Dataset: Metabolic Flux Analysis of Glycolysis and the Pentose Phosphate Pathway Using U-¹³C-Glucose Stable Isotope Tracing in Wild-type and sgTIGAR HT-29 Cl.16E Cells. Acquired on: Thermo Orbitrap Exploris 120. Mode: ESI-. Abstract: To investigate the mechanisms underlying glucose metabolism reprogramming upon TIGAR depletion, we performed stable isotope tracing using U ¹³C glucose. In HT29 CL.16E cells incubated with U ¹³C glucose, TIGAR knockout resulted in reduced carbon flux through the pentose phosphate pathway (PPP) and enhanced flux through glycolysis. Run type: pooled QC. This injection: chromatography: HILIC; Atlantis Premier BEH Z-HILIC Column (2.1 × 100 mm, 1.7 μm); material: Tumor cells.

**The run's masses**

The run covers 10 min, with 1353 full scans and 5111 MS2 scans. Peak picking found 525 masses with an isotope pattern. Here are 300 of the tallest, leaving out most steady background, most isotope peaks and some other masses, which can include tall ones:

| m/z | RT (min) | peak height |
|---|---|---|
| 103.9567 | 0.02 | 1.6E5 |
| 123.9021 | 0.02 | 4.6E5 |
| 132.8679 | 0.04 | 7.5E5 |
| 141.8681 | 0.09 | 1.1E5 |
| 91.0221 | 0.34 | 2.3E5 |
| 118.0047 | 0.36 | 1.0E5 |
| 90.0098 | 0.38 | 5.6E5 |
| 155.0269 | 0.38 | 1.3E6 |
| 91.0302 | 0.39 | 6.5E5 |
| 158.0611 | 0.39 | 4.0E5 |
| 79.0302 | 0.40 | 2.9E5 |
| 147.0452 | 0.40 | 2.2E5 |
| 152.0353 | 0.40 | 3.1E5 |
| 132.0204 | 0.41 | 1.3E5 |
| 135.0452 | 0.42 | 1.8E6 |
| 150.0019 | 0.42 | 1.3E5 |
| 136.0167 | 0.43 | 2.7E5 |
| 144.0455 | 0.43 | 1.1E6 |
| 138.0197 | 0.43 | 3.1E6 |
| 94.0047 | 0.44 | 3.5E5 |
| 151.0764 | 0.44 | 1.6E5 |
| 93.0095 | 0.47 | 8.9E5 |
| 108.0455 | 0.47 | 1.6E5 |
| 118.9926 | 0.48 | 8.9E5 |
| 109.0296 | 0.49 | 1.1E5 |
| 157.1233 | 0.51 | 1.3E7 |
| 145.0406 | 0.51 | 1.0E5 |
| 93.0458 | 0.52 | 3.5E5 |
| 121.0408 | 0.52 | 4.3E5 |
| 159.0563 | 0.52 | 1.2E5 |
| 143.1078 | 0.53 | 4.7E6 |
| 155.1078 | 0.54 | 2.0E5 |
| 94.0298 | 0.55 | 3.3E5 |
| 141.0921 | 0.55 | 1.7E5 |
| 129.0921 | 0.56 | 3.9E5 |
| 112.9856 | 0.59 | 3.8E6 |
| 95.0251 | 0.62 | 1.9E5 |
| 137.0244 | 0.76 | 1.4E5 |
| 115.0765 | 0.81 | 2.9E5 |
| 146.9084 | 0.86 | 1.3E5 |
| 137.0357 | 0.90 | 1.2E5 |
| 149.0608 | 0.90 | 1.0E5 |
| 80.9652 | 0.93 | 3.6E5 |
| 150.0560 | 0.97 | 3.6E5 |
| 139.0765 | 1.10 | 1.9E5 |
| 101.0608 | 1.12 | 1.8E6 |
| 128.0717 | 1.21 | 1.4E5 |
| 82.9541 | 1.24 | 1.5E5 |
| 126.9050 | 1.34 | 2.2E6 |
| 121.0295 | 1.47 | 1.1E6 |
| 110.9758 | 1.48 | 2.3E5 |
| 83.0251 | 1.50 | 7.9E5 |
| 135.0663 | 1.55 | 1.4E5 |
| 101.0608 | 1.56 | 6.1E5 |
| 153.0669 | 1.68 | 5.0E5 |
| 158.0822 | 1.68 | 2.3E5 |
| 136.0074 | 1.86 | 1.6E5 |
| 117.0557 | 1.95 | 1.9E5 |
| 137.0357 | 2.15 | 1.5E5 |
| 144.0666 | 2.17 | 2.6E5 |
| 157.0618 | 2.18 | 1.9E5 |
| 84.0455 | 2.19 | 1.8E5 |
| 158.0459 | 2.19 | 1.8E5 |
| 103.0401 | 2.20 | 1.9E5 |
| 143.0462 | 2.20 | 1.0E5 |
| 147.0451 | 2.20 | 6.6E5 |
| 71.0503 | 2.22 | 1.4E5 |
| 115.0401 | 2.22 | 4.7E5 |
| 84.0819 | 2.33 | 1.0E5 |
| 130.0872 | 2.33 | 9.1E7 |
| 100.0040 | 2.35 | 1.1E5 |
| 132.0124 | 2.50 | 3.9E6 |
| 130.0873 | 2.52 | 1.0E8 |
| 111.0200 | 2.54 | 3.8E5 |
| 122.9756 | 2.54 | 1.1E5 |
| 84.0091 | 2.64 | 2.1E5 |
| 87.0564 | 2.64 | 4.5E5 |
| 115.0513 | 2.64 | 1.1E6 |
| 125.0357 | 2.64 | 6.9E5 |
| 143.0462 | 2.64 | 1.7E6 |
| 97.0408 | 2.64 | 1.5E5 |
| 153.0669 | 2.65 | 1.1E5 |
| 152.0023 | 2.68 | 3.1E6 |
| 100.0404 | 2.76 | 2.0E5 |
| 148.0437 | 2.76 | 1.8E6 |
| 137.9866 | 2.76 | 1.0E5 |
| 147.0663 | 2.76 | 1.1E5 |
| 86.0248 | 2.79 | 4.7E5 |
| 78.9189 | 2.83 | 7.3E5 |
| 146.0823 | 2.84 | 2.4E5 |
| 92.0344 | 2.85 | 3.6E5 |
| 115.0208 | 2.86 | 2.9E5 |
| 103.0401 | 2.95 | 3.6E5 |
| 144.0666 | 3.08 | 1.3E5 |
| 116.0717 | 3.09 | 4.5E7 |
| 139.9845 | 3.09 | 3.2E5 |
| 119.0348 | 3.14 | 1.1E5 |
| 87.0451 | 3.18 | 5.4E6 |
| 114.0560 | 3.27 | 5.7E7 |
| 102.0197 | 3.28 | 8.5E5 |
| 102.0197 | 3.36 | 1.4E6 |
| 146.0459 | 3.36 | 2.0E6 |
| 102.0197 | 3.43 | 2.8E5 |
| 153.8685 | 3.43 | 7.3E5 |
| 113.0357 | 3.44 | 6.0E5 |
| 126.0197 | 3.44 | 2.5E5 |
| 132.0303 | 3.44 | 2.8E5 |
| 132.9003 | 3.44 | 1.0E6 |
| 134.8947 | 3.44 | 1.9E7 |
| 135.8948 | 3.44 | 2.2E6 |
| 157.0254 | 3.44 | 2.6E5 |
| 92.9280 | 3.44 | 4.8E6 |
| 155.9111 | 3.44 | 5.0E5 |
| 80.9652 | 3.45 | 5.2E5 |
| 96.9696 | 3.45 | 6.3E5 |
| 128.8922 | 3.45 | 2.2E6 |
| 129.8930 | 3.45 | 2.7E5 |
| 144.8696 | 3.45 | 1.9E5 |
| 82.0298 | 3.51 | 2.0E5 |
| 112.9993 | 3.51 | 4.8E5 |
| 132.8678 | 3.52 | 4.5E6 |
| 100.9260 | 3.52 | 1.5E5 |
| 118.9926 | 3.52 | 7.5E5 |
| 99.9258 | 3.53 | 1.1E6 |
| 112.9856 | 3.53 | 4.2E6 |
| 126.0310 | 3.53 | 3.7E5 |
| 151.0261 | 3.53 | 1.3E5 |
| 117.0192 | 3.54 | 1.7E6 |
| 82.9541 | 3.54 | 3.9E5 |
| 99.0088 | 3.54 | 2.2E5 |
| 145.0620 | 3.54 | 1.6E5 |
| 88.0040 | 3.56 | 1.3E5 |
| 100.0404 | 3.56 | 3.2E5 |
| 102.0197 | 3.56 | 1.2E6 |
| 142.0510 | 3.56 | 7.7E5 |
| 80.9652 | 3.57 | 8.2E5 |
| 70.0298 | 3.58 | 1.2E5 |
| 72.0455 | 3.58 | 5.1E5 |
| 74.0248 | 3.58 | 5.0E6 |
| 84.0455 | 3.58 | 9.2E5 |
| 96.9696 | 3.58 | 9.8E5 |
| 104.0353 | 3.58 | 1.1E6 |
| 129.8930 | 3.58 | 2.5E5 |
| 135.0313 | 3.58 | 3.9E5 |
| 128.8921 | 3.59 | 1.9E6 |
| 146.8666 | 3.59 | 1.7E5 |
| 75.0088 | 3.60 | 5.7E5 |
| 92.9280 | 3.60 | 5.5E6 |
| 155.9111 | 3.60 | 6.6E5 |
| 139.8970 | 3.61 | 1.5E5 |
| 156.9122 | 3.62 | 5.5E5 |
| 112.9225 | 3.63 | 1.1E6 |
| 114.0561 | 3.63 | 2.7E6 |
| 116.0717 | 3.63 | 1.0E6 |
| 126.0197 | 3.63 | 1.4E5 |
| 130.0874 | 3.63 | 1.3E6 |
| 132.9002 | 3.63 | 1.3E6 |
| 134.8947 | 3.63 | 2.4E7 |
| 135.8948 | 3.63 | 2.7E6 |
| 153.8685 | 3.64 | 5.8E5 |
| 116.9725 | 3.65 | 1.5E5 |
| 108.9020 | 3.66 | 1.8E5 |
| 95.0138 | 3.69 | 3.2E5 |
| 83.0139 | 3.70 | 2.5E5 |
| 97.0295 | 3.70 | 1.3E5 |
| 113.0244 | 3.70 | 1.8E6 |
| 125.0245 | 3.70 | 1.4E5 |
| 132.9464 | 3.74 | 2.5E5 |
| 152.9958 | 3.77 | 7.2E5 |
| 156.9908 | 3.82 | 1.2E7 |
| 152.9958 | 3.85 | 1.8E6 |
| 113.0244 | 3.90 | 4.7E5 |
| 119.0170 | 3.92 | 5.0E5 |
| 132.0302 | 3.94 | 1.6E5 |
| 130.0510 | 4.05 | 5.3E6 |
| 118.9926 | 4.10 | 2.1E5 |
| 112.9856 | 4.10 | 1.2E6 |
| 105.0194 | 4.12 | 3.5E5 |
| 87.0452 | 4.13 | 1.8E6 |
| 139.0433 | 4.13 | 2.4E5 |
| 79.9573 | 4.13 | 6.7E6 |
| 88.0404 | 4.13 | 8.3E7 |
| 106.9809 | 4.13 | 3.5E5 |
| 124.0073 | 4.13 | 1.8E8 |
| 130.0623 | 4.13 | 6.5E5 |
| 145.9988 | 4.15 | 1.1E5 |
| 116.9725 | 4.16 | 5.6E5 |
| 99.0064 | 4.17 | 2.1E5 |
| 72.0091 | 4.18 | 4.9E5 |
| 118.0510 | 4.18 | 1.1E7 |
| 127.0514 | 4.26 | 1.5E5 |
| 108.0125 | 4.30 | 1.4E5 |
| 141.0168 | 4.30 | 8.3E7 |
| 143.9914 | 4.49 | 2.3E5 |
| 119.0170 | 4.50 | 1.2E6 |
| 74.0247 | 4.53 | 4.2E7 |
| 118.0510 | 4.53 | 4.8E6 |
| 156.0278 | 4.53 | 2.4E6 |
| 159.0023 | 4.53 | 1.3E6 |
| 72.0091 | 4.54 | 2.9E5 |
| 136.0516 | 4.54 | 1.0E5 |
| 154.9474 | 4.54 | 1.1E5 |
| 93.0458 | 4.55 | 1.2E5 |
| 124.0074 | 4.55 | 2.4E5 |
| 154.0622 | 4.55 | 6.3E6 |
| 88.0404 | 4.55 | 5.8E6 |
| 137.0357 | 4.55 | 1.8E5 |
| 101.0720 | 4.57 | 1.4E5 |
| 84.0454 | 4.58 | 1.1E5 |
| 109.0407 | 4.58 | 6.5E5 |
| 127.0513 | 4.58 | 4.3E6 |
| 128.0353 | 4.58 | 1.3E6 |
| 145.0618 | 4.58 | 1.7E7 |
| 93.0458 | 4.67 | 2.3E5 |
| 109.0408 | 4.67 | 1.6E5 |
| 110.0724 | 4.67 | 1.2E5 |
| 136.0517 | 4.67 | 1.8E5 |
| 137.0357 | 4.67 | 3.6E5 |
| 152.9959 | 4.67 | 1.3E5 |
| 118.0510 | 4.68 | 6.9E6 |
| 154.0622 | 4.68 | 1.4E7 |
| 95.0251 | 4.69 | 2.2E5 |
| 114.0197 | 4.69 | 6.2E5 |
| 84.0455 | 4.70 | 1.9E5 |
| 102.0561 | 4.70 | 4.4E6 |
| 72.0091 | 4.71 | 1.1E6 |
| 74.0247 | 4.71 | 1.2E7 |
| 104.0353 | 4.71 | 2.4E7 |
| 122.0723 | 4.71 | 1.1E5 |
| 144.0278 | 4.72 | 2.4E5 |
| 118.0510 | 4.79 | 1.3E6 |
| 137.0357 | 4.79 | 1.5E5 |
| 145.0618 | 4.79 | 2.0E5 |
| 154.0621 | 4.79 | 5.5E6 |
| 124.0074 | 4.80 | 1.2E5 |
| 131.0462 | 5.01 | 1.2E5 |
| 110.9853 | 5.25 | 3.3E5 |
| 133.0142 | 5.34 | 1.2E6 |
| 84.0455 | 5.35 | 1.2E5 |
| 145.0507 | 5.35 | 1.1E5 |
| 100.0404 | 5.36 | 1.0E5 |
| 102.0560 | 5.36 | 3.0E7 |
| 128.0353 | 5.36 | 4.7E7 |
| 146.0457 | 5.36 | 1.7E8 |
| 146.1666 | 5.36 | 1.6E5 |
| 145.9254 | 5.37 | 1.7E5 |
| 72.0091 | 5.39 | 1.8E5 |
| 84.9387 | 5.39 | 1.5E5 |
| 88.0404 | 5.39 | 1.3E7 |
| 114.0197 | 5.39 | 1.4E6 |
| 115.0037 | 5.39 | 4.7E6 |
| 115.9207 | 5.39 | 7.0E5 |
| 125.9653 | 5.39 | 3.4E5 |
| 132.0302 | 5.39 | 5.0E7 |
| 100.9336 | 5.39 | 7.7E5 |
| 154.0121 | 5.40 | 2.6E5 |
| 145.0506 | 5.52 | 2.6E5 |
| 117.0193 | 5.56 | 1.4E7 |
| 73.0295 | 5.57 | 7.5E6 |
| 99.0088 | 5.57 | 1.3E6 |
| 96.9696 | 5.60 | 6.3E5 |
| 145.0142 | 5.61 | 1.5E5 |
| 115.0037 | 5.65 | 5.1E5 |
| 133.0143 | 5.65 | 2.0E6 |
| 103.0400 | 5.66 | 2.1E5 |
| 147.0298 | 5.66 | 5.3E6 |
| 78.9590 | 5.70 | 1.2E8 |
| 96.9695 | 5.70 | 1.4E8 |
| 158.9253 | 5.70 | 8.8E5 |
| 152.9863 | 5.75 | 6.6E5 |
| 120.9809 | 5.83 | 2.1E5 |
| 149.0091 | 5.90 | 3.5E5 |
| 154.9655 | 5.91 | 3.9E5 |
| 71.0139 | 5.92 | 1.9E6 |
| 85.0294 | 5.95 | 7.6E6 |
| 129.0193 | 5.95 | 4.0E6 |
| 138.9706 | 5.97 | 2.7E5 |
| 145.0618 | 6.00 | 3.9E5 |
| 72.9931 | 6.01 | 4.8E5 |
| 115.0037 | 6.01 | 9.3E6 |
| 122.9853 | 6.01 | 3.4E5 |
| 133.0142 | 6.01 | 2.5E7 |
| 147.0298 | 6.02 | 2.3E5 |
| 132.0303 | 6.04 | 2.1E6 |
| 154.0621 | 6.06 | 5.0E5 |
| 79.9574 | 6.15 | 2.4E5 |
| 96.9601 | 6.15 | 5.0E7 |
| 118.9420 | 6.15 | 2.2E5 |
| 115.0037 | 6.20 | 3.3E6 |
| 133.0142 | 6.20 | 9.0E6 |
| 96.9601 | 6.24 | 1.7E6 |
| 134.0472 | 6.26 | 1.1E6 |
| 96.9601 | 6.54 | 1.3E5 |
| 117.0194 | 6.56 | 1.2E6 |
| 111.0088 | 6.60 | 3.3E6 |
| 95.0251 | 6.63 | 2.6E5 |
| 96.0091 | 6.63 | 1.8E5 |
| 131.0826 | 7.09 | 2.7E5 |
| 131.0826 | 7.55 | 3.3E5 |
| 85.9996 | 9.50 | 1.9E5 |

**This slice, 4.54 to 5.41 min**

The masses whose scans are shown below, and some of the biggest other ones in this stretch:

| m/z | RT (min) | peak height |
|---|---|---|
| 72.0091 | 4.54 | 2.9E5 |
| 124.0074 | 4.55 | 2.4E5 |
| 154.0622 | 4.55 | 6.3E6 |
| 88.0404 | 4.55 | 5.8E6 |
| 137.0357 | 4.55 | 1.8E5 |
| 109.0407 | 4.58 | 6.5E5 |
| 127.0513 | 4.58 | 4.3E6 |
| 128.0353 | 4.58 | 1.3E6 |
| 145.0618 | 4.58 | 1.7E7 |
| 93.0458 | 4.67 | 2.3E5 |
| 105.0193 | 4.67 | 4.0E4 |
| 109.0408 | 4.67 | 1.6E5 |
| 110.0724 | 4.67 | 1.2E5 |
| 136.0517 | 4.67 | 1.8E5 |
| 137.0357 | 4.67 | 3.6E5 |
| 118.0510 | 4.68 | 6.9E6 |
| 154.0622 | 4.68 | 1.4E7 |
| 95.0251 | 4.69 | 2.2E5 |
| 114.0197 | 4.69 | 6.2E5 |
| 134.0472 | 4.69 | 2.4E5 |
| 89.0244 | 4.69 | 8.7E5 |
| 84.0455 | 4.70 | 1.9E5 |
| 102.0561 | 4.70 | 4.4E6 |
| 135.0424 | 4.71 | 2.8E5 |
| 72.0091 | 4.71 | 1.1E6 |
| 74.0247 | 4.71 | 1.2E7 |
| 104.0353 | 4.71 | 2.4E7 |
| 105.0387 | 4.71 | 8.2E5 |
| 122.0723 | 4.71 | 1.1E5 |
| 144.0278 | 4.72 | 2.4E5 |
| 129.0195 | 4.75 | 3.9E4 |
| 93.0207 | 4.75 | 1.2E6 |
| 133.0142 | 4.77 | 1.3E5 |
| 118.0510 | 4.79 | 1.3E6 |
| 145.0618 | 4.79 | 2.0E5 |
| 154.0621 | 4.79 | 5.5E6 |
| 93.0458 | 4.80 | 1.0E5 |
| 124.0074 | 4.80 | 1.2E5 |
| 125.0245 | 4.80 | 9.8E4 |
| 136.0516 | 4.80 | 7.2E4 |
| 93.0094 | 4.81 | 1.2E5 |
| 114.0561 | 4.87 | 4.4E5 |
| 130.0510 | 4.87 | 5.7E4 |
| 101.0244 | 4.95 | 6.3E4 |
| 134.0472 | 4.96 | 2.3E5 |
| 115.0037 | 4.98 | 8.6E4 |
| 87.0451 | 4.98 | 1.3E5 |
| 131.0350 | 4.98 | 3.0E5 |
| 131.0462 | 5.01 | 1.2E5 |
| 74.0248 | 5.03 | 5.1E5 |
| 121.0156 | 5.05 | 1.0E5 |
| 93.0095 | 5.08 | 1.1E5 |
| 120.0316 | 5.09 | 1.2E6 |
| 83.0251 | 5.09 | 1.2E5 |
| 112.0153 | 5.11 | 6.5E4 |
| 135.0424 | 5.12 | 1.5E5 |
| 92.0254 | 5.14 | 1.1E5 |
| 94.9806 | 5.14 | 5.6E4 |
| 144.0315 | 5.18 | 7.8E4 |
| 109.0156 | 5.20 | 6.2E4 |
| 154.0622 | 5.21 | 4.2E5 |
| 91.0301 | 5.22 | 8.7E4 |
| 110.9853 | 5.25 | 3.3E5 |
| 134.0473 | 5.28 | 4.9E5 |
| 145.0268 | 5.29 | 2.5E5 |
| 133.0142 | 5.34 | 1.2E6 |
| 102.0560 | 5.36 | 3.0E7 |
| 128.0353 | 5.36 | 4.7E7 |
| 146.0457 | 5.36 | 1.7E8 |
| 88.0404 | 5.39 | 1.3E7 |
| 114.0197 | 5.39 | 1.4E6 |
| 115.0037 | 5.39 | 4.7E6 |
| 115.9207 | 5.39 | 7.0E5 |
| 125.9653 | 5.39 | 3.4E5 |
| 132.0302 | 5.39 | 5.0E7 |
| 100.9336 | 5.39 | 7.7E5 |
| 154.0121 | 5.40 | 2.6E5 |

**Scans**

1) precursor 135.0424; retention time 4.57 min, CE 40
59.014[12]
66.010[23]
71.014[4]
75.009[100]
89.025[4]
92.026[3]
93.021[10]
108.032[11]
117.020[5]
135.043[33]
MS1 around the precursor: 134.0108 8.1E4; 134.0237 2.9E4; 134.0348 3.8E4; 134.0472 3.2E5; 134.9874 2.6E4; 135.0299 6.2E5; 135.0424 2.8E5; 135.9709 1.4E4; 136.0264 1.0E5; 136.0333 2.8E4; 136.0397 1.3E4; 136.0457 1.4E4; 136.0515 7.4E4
C4H3N6-; most likely C4H4N6 as [M-H]-. No structure assigned. The spectrum may be mixed.

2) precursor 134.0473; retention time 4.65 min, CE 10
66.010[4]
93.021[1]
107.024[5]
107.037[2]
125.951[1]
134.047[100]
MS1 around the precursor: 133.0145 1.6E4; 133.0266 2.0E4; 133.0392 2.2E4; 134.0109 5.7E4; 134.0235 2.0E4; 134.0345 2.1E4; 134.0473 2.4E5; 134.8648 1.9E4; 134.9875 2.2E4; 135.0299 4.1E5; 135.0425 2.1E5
Composition C5H4N5-; not identified further. Confidence 1.00.
Assigned peaks: 134.047 C5H4N5- precursor | 107.037 C4H3N4- (HCN lost)

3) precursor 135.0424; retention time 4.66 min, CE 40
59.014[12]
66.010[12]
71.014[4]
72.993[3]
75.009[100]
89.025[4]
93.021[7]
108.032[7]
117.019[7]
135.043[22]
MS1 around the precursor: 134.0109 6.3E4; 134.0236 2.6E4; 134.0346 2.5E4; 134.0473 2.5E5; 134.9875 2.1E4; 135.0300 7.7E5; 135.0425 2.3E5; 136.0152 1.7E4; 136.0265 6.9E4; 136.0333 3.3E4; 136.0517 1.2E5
C4H3N6-; most likely C4H4N6 as [M-H]-. No structure assigned. Some main peaks are unassigned, so the spectrum may be mixed. The spectrum may be mixed.

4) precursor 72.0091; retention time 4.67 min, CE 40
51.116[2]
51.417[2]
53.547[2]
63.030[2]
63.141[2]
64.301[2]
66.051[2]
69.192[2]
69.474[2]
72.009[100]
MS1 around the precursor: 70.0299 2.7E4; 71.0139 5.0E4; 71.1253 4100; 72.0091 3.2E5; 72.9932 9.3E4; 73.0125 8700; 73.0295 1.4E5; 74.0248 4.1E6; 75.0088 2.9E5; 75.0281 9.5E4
Composition C2H2NO2-; not identified further. Possibly formed in the source.

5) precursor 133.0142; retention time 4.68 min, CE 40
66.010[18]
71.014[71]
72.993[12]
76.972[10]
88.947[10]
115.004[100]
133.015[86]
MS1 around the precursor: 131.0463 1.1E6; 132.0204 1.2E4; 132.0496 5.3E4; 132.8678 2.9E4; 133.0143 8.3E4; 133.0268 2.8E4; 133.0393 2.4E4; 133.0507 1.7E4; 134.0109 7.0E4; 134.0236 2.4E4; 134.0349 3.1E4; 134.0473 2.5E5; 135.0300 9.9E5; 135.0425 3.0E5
Composition C4H5O5-; not identified further. Confidence 1.00.
Assigned peaks: 133.015 C4H5O5- precursor | 115.004 C4H3O4- (H2O lost) | 72.993 C2HO3- (C2H4O2 lost) | 71.014 C3H3O2- (CH2O3 lost)

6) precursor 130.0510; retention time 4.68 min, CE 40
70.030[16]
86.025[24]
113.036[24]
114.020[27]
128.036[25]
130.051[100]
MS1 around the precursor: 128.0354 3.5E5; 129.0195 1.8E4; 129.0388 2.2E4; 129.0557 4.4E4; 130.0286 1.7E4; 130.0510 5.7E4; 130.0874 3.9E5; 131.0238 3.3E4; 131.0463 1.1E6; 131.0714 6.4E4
Composition C5H8NO3-; not identified further. Confidence 0.98.
Assigned peaks: 130.051 C5H8NO3- precursor | 114.020 C4H4NO3- (CH4 lost) | 86.025 C3H4NO2- (C2H4O lost) | 70.030 C3H4NO- (C2H4O2 lost)

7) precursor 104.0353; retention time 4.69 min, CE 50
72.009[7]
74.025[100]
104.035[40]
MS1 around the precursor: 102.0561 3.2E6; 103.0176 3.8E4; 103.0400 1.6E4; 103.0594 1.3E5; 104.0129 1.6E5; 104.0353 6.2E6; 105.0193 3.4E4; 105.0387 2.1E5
SERINE, NC(CO)C(=O)O; C3H7NO3, [M-H]-. No standard was run. Confidence 0.91. Likely class: Carboxylic acids and derivatives.
Assigned peaks: 104.035 C3H6NO3- precursor | 74.025 C2H4NO2- glycinate | 72.009 C2H2NO2- (CH4O lost)
Candidates for C3H7NO3 [M-H]-, with the chance of each: 0.91 SERINE, NC(CO)C(=O)O | 0.09 something else

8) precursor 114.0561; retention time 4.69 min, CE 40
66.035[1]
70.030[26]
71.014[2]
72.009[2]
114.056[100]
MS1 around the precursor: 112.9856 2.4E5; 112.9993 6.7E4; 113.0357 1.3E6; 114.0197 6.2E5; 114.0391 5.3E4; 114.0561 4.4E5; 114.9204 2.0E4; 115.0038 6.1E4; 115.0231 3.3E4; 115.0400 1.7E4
Composition C5H8NO2-; not identified further. Confidence 1.00.
Assigned peaks: 114.056 C5H8NO2- precursor | 72.009 C2H2NO2- (C3H6 lost) | 71.014 C3H3O2- (C2H5N lost) | 70.030 C3H4NO- (C2H4O lost) | 66.035 C4H4N- (CH4O2 lost)

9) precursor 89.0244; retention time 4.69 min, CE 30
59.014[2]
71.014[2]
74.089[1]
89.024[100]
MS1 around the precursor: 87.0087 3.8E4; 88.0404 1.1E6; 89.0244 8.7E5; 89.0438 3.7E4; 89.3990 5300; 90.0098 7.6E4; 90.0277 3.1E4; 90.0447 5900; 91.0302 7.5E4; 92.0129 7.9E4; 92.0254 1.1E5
C3H5O3-; most likely C3H6O3 as [M-H]-. No structure assigned. Confidence 0.94.
Assigned peaks: 89.024 C3H5O3- precursor | 71.014 C3H3O2- (H2O lost) | 59.014 C2H3O2- (CH2O lost)
Candidates for C3H6O3 [M-H]-, with the chance of each: 0.37 Glyceraldehyde, O=CC(O)CO | 0.14 2-(hydroxymethyl)oxiran-2-ol, OCC1(O)CO1 | 0.11 3-(hydroxymethyl)oxiran-2-ol, OCC1OC1O | 0.38 something else

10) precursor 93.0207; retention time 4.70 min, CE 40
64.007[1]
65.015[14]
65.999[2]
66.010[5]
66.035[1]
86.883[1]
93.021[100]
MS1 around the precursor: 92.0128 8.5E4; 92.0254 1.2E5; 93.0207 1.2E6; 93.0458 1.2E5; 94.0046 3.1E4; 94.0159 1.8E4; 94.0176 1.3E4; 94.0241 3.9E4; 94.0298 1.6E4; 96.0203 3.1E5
C3HN4-; most likely C3H2N4 as [M-H]-. No structure assigned.

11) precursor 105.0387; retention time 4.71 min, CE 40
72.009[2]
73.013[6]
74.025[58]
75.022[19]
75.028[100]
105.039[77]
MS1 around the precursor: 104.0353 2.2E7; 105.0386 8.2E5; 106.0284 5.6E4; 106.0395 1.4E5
Composition C3H6NO3-; not identified further. What was isolated is the M+1 isotope of that ion.

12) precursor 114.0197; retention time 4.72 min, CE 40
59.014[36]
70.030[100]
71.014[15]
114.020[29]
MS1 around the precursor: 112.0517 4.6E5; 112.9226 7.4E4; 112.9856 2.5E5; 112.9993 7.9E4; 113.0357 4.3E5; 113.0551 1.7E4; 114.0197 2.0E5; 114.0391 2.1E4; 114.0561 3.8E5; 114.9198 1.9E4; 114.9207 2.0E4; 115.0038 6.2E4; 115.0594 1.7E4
C4H4NO3-; most likely C4H5NO3 as [M-H]-. No structure assigned. Confidence 0.95.
Assigned peaks: 114.020 C4H4NO3- precursor | 71.014 C3H3O2- (HNCO lost) | 70.030 C3H4NO- (CO2 lost) | 59.014 C2H3O2- (C2HNO lost)
Candidates for C4H5NO3 [M-H]-, with the chance of each: 0.41 Maleamic acid, NC(=O)C=CC(=O)O | 0.06 4-hydroxyiminobut-2-enoic acid, O=C(O)C=CC=NO | 0.06 4-oxoazetidine-2-carboxylic acid, O=C1CC(C(=O)O)N1 | 0.03 3-aminooxolane-2,5-dione, NC1CC(=O)OC1=O | 0.44 something else

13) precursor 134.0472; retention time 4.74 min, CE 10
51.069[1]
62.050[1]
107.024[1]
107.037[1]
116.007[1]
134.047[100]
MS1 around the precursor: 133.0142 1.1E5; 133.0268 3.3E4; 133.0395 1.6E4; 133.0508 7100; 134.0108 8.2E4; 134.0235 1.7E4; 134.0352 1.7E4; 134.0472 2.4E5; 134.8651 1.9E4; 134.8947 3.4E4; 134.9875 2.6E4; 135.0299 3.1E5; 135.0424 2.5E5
Composition C5H4N5-; not identified further. Confidence 1.00.
Assigned peaks: 134.047 C5H4N5- precursor | 107.037 C4H3N4- (HCN lost)

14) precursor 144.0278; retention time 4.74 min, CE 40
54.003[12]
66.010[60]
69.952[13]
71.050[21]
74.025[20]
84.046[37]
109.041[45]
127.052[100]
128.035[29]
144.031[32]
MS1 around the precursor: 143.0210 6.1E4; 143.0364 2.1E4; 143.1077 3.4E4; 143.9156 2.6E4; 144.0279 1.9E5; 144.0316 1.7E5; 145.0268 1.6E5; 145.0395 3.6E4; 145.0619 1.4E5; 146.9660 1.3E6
Fragments with one fitting formula: 74.025 C2H4NO2-. The spectrum may be mixed.

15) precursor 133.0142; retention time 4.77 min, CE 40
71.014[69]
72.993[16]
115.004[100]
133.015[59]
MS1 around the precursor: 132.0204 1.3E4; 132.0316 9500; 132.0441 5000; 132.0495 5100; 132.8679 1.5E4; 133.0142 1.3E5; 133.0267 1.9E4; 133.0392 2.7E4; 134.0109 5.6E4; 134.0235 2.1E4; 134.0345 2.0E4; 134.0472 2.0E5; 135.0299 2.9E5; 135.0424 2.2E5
Composition C4H5O5-; not identified further. Confidence 1.00. Likely class: Hydroxy acids and derivatives.
Assigned peaks: 133.015 C4H5O5- precursor | 115.004 C4H3O4- (H2O lost) | 72.993 C2HO3- (C2H4O2 lost) | 71.014 C3H3O2- (CH2O3 lost)

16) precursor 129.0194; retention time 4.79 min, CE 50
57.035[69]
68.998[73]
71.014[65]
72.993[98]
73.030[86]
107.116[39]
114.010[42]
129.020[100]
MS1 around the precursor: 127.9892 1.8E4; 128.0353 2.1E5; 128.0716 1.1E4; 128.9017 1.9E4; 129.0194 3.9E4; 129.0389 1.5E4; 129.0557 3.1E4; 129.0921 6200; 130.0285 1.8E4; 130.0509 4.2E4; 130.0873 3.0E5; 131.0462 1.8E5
Composition C5H5O4-; not identified further. Confidence 1.00.
Assigned peaks: 129.020 C5H5O4- precursor | 73.030 C3H5O2- (C2O2 lost) | 72.993 C2HO3- (C3H4O lost) | 71.014 C3H3O2- (C2H2O2 lost) | 68.998 C3HO2- (C2H4O2 lost) | 57.035 C3H5O- (C2O3 lost)

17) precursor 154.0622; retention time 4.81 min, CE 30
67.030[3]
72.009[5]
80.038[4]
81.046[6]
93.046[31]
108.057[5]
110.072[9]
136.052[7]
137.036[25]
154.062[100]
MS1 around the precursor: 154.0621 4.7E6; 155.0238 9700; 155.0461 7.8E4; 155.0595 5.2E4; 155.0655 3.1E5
[M-H]-, C6H9N3O2, NC(Cc1c[nH]cn1)C(=O)O, histidine [level 2]. Compound class: Carboxylic acids and derivatives.
Assigned peaks: 154.062 C6H8N3O2- precursor | 137.036 C6H5N2O2- (NH3 lost) | 136.052 C6H6N3O- (H2O lost) | 110.072 C5H8N3- (CO2 lost) | 108.057 C5H6N3- (CH2O2 lost) | 93.046 C5H5N2- (CH3NO2 lost) | 81.046 C4H5N2- (*Cc1c[nH]cn1) | 80.038 C4H4N2-• | 72.009 C2H2NO2- (C4H6N2 lost) | 67.030 C3H3N2- (C3H5NO2 lost)

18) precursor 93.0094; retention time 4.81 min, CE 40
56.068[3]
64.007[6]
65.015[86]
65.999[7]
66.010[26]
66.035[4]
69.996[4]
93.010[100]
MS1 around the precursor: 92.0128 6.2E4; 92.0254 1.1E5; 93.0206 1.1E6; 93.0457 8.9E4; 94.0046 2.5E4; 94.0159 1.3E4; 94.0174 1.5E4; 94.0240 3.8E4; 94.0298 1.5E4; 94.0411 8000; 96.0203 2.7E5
C4HN2O-; most likely C4H2N2O as [M-H]-. No structure assigned. Confidence 0.81. The spectrum may be mixed.
Assigned peaks: 93.010 C4HN2O- precursor | 65.999 C3NO- (HCN lost) | 65.015 C3HN2- (CO lost)
Candidates for C4H2N2O [M-H]-, with the chance of each: 0.11 2-(hydroxymethylidene)propanedinitrile, N#CC(C#N)=CO | 0.07 2-cyanoacetyl cyanide, N#CCC(=O)C#N (in silico) | 0.04 O=c1c2nc[nH]c12 (in silico) | 0.78 something else

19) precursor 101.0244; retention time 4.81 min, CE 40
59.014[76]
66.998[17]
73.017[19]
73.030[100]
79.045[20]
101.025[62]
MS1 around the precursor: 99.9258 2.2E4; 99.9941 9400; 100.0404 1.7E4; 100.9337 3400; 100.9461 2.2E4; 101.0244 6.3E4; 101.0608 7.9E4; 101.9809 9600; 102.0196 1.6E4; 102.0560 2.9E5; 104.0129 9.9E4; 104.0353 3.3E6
Composition C4H5O3-; not identified further. Confidence 0.99.
Assigned peaks: 101.025 C4H5O3- precursor | 73.030 C3H5O2- (CO lost) | 59.014 C2H3O2- (C2H2O lost)

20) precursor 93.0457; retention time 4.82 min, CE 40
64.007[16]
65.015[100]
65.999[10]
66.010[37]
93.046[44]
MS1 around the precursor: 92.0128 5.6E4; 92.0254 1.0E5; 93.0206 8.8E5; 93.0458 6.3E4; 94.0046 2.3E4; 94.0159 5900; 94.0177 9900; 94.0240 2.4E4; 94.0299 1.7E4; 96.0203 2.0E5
Comes out with scan 17, which has this ion among its fragments, so it may be a piece broken off in the ion source. Without that clue: Composition C5H5N2-; not identified further. Possibly formed in the source. Confidence 0.99.
Assigned peaks: 93.046 C5H5N2- precursor | 65.015 C3HN2- (C2H4 lost) | 64.007 C3N2-•

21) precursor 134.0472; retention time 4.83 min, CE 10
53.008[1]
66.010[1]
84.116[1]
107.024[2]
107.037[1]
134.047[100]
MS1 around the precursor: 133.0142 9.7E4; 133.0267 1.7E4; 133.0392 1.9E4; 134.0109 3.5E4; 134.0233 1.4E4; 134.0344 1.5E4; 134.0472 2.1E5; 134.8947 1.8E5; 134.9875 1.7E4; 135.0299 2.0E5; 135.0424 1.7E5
Composition C5H4N5-; not identified further. Confidence 1.00.
Assigned peaks: 134.047 C5H4N5- precursor | 107.037 C4H3N4- (HCN lost)

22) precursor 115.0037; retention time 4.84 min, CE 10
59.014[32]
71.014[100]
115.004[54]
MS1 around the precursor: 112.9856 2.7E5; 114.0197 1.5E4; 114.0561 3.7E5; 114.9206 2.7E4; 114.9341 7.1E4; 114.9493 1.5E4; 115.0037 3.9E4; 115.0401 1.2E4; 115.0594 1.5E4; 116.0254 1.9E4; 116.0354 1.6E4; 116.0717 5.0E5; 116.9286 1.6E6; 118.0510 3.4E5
Composition C4H3O4-; not identified further. Confidence 1.00.
Assigned peaks: 115.004 C4H3O4- precursor | 71.014 C3H3O2- (CO2 lost) | 59.014 C2H3O2- (C2O2 lost)

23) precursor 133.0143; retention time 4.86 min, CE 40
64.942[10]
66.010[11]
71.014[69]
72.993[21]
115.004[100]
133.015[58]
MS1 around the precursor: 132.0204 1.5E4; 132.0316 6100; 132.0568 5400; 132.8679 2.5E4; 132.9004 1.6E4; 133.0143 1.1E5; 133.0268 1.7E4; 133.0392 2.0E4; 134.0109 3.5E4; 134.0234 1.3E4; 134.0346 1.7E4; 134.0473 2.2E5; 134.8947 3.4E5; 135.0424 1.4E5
Composition C4H5O5-; not identified further. Confidence 1.00.
Assigned peaks: 133.015 C4H5O5- precursor | 115.004 C4H3O4- (H2O lost) | 72.993 C2HO3- (C2H4O2 lost) | 71.014 C3H3O2- (CH2O3 lost)

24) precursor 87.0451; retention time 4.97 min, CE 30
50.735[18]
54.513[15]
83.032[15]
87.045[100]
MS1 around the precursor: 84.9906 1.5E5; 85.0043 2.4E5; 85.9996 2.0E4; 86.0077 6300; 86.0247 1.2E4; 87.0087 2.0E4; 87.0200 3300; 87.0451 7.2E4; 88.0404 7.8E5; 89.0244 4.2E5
Composition C4H7O2-; not identified further. Possibly formed in the source.

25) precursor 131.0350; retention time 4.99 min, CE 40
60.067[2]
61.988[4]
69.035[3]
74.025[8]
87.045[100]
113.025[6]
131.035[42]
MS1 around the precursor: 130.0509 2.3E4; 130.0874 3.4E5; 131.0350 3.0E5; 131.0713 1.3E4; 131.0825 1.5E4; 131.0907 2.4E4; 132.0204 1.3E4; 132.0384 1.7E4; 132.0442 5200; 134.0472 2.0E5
Composition C5H7O4-; not identified further. Confidence 1.00. Likely class: Fatty Acyls.
Assigned peaks: 131.035 C5H7O4- precursor | 113.025 C5H5O3- (H2O lost) | 87.045 C4H7O2- (CO2 lost)

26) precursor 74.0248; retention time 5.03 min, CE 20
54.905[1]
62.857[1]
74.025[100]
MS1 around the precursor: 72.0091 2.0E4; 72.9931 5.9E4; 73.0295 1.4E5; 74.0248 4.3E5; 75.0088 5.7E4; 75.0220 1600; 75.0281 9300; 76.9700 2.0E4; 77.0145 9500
Best ion formula, uncertain: C2H4NO2-. Possibly formed in the source.

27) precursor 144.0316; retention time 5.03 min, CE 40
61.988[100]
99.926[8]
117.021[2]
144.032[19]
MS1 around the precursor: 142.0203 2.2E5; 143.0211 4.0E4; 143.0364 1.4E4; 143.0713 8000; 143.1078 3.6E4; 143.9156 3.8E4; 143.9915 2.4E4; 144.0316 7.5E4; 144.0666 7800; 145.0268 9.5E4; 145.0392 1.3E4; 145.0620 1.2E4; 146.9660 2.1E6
Best ion formula, uncertain: C6H2N5-. Some main peaks are unassigned, so the spectrum may be mixed. The spectrum may be mixed.

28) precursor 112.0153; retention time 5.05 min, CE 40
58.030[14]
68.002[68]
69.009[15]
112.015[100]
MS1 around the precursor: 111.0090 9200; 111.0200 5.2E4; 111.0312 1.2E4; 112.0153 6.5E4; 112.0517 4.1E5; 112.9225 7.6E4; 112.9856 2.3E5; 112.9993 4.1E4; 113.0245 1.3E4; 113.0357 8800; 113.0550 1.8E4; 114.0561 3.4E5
C3H2N3O2-; most likely C3H3N3O2 as [M-H]-. No structure assigned. Confidence 0.98.
Assigned peaks: 112.015 C3H2N3O2- precursor | 69.009 C2HN2O- (HNCO lost) | 68.002 C2N2O-•

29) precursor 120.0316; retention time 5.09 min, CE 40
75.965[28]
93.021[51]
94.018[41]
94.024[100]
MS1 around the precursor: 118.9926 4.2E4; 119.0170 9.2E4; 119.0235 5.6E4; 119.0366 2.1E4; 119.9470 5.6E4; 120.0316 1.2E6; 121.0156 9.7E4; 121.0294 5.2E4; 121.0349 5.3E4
Composition C4H2N5-; not identified further. Some main peaks are unassigned, so the spectrum may be mixed.

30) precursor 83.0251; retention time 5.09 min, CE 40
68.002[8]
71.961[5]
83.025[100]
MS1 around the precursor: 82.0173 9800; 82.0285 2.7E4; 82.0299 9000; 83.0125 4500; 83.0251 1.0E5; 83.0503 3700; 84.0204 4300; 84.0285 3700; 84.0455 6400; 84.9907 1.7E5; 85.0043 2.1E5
Composition C3H3N2O-; not identified further. Possibly formed in the source. Confidence 0.98.
Assigned peaks: 83.025 C3H3N2O- precursor | 68.002 C2N2O-•

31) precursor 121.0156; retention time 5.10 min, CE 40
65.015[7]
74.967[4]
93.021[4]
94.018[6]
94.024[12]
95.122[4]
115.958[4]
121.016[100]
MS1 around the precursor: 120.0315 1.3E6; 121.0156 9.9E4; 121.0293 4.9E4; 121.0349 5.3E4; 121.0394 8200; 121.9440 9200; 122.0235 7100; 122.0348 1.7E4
Best ion formula, uncertain: C4HN4O-. The spectrum may be mixed.

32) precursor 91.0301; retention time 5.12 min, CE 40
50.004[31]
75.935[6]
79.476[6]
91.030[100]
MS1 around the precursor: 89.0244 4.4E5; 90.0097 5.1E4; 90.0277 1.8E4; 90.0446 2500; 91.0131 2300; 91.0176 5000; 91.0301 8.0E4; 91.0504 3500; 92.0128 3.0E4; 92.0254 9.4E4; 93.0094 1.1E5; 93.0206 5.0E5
C5H3N2-; most likely C5H4N2 as [M-H]-. No structure assigned. A better scan would help confirm this. Confidence 0.85.
Assigned peaks: 91.030 C5H3N2- precursor | 50.004 C3N- (C2H3N lost)
Candidates for C5H4N2 [M-H]-, with the chance of each: 0.25 Pyrrole-2-carbonitrile, N#Cc1ccc[nH]1 | 0.03 1H-pyrrole-3-carbonitrile, N#Cc1cc[nH]c1 | 0.72 something else

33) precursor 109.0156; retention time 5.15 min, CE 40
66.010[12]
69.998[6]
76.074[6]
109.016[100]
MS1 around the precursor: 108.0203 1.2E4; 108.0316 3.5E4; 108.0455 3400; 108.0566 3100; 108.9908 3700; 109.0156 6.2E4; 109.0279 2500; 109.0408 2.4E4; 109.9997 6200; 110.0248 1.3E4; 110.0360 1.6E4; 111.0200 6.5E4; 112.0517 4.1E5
C3HN4O-; most likely C3H2N4O as [M-H]-. No structure assigned.

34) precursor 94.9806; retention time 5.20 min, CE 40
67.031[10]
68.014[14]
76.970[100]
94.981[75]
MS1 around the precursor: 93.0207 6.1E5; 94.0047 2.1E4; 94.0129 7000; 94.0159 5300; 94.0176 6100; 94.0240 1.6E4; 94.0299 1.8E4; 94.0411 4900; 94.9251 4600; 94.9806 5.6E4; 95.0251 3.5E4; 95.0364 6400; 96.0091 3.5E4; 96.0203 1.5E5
Best ion formula, uncertain: CH3O3S-. Confidence 0.65.
Assigned peaks: 94.981 CH3O3S- precursor | 76.970 CHO2S- (H2O lost)
Candidates for CH4O3S [M-H]-, with the chance of each: 0.29 hydroxymethanesulfinic acid, O=S(O)CO | 0.16 C=S(=O)(O)O | 0.55 something else

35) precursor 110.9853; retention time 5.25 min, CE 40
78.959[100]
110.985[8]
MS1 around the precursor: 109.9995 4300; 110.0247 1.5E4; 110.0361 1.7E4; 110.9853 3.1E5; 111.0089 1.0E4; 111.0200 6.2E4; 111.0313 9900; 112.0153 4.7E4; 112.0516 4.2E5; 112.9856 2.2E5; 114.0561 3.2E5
CH4O4P-; most likely CH5O4P as [M-H]-. No structure assigned. Confidence 0.95.
Assigned peaks: 110.985 CH4O4P- precursor | 78.959 O3P- (CH4O lost)
Candidates for CH5O4P [M-H]-, with the chance of each: 0.48 Methyl dihydrogen phosphate, COP(=O)(O)O | 0.16 (Hydroxymethyl)phosphonic acid, O=P(O)(O)CO | 0.36 something else

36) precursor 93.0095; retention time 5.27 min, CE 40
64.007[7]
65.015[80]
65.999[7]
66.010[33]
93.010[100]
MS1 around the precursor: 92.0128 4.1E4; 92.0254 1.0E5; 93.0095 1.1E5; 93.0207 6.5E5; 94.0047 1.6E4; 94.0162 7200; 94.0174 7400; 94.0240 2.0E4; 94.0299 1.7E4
C4HN2O-; most likely C4H2N2O as [M-H]-. No structure assigned. Confidence 0.97.
Assigned peaks: 93.010 C4HN2O- precursor | 65.999 C3NO- (HCN lost) | 65.015 C3HN2- (CO lost)
Candidates for C4H2N2O [M-H]-, with the chance of each: 0.29 2-(hydroxymethylidene)propanedinitrile, N#CC(C#N)=CO | 0.71 something else

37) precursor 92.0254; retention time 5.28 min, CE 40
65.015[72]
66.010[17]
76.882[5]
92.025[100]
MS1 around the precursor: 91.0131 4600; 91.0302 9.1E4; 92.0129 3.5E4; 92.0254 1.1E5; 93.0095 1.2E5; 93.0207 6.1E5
C4H2N3-; most likely C4H3N3 as [M-H]-. No structure assigned. Confidence 0.94.
Assigned peaks: 92.025 C4H2N3- precursor | 65.015 C3HN2- (HCN lost)

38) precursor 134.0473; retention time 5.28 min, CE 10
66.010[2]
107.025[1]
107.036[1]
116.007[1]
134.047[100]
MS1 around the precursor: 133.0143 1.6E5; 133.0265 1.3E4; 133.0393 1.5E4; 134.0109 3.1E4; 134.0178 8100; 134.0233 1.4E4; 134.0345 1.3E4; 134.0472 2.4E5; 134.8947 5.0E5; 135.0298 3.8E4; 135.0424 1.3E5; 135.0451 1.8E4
Composition C5H4N5-; not identified further. Confidence 1.00.
Assigned peaks: 134.047 C5H4N5- precursor | 107.036 C4H3N4- (HCN lost)

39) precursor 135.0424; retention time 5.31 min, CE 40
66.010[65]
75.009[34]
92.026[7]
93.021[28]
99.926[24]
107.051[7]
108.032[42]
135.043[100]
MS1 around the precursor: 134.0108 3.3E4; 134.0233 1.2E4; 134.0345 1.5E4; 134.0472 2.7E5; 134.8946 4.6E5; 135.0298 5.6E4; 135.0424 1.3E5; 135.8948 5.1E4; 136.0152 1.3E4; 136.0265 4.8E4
C4H3N6-; most likely C4H4N6 as [M-H]-. No structure assigned. Confidence 0.98.

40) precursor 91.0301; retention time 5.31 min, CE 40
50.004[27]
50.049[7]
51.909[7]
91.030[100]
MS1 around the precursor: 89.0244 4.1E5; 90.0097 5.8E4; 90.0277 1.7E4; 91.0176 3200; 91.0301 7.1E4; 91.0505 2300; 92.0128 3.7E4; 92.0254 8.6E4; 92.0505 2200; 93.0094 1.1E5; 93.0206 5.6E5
C5H3N2-; most likely C5H4N2 as [M-H]-. No structure assigned. Confidence 0.91.
Assigned peaks: 91.030 C5H3N2- precursor | 50.004 C3N- (C2H3N lost)
Candidates for C5H4N2 [M-H]-, with the chance of each: 0.28 Pyrrole-2-carbonitrile, N#Cc1ccc[nH]1 | 0.04 1H-pyrrole-3-carbonitrile, N#Cc1cc[nH]c1 | 0.68 something else

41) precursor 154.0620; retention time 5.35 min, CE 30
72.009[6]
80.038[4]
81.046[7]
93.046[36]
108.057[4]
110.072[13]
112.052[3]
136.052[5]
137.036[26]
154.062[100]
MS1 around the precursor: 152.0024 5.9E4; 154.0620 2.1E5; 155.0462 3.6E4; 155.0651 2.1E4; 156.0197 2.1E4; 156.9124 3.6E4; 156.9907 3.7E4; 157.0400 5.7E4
Neutral formula C6H9N3O2 ([M-H]-); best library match histidine, SMILES C(N)(Cc1c[nH]cn1)C(=O)O. Class: Organic acids and derivatives > Carboxylic acids and derivatives.
Assigned peaks: 154.062 C6H8N3O2- precursor | 137.036 C6H5N2O2- (NH3 lost) | 136.052 C6H6N3O- (H2O lost) | 110.072 C5H8N3- (CO2 lost) | 108.057 C5H6N3- (CH2O2 lost) | 93.046 C5H5N2- (CH3NO2 lost) | 81.046 C4H5N2- (*Cc1c[nH]cn1) | 72.009 C2H2NO2- (C4H6N2 lost)

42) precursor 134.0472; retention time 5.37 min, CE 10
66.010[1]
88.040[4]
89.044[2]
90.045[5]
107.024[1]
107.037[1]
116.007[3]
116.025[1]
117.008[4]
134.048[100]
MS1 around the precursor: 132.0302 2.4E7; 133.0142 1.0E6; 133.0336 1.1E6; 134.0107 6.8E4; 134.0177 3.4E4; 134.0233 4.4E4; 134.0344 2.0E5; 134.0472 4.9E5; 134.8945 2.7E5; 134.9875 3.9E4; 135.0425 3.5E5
Composition C5H4N5-; not identified further. A better scan would help confirm this.

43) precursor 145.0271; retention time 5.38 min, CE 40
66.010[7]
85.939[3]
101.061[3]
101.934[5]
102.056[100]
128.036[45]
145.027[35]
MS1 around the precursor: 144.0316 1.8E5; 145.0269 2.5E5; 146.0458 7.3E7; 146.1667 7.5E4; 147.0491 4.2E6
Unknown.

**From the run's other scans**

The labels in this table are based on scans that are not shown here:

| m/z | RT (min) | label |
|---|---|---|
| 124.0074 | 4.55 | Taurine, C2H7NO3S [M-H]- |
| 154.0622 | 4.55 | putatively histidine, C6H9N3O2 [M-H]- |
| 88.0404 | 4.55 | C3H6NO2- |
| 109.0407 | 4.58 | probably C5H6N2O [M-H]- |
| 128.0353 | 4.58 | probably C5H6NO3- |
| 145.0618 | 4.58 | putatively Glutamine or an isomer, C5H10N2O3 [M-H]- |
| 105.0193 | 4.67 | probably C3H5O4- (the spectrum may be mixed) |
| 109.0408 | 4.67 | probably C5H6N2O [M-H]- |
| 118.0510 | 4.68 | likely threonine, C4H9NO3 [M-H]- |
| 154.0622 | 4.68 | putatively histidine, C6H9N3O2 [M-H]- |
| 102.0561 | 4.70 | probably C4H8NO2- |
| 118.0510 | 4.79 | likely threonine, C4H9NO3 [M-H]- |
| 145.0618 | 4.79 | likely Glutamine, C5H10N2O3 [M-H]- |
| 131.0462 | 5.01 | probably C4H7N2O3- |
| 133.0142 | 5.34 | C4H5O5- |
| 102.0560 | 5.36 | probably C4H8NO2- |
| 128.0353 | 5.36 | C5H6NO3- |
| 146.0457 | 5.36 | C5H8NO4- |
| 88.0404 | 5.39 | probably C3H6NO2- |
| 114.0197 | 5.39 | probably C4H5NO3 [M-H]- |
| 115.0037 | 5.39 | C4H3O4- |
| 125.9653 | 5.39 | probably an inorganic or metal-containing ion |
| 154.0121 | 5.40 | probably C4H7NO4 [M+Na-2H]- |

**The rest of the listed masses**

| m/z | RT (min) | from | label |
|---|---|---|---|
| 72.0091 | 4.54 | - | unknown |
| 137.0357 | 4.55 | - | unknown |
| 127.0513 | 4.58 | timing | probably [M-H-H2O]- of the molecule that gives 145.0618 (putatively Glutamine or an isomer) |
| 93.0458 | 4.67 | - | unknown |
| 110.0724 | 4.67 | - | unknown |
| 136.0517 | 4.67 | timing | probably [M-H-H2O]- of the molecule that gives 154.0622 (putatively histidine) |
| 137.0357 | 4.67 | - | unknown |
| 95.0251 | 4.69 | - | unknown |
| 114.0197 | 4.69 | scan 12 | probably C4H5NO3 [M-H]- |
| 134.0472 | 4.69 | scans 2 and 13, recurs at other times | C5H4N5- (perhaps background, or a peak's tail) |
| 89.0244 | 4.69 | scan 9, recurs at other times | probably C3H6O3 [M-H]- (perhaps background, or a peak's tail) |
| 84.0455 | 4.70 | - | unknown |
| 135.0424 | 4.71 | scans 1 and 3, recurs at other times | probably C4H4N6 [M-H]- (the spectrum may be mixed) (perhaps background, or a peak's tail) |
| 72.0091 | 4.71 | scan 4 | probably C2H2NO2- |
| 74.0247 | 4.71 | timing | probably an in-source fragment of the molecule that gives 104.0353 (SERINE) |
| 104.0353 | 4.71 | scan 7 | SERINE, C3H7NO3 [M-H]- |
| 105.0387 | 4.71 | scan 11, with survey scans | probably an isotope peak of 104.0353 |
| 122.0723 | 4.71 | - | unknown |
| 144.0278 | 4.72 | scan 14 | unknown |
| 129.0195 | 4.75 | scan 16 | C5H5O4- |
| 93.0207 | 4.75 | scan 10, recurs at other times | probably C3H2N4 [M-H]- (perhaps background, or a peak's tail) |
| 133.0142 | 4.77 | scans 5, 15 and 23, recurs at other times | C4H5O5- (perhaps background, or a peak's tail) |
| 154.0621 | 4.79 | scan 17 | putatively histidine, C6H9N3O2 [M-H]- |
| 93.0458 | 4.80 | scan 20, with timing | C5H5N2-, probably an in-source fragment of the molecule that gives 154.0621 (putatively histidine) |
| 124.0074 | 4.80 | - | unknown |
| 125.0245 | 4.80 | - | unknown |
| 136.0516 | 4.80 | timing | probably [M-H-H2O]- of the molecule that gives 154.0621 (putatively histidine) |
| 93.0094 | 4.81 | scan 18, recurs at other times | probably C4H2N2O [M-H]- (the spectrum may be mixed) (perhaps background, or a peak's tail) |
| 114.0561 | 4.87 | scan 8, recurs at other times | C5H8NO2- (perhaps background, or a peak's tail) |
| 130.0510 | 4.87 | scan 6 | C5H8NO3- |
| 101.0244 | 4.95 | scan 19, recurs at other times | C4H5O3- (perhaps background, or a peak's tail) |
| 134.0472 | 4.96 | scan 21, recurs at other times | C5H4N5- (perhaps background, or a peak's tail) |
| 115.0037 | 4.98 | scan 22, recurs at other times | C4H3O4- (perhaps background, or a peak's tail) |
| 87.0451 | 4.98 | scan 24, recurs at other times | probably C4H7O2- (perhaps background, or a peak's tail) |
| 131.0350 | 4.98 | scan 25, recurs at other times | C5H7O4- (perhaps background, or a peak's tail) |
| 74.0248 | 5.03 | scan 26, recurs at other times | tentatively C2H4NO2- (perhaps background, or a peak's tail) |
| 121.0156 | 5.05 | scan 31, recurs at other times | tentatively C4HN4O- (the spectrum may be mixed) (perhaps background, or a peak's tail) |
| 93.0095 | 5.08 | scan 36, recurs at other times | probably C4H2N2O [M-H]- (perhaps background, or a peak's tail) |
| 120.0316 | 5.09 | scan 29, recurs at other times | probably C4H2N5- (the spectrum may be mixed) (perhaps background, or a peak's tail) |
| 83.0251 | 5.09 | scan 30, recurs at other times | probably C3H3N2O- (perhaps background, or a peak's tail) |
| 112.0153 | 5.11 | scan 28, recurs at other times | probably C3H3N3O2 [M-H]- (perhaps background, or a peak's tail) |
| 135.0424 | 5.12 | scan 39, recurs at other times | probably C4H4N6 [M-H]- (perhaps background, or a peak's tail) |
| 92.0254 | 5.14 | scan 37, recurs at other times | probably C4H3N3 [M-H]- (perhaps background, or a peak's tail) |
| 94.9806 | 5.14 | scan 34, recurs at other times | tentatively CH3O3S- (perhaps background, or a peak's tail) |
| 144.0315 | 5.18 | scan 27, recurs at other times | tentatively C6H2N5- (the spectrum may be mixed) (perhaps background, or a peak's tail) |
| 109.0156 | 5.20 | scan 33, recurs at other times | probably C3H2N4O [M-H]- (perhaps background, or a peak's tail) |
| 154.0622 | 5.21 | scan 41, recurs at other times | putatively histidine, C6H9N3O2 [M-H]- (perhaps background, or a peak's tail) |
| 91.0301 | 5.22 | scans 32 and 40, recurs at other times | probably C5H4N2 [M-H]- (perhaps background, or a peak's tail) |
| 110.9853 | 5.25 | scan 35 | probably CH5O4P [M-H]- |
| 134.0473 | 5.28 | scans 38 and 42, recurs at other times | C5H4N5- (perhaps background, or a peak's tail) |
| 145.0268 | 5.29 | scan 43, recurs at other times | unknown (perhaps background, or a peak's tail) |
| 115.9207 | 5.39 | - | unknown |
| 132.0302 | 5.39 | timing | probably [M-H]- of the molecule that gives 154.0121 (C4H7NO4) |
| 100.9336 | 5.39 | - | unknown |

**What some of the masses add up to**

- At 4.58 min, 2 masses probably come from one molecule, putatively Glutamine or an isomer (C5H10N2O3): 145.0618 [M-H]- and 127.0513 [M-H-H2O]-.
- At 4.68 min, 2 masses probably come from one molecule, putatively histidine (C6H9N3O2): 154.0622 [M-H]- and 136.0517 [M-H-H2O]-.
- At 4.71 min, 2 masses probably come from one molecule, SERINE (C3H7NO3): 104.0353 [M-H]- and 74.0247 fragment.
- At 4.79 min, 3 masses probably come from one molecule, putatively histidine (C6H9N3O2): 154.0621 [M-H]-, 136.0516 [M-H-H2O]- and 93.0458 fragment.
- At 5.40 min, 2 masses probably come from one molecule, C4H7NO4: 154.0121 [M+Na-2H]- and 132.0302 [M-H]-.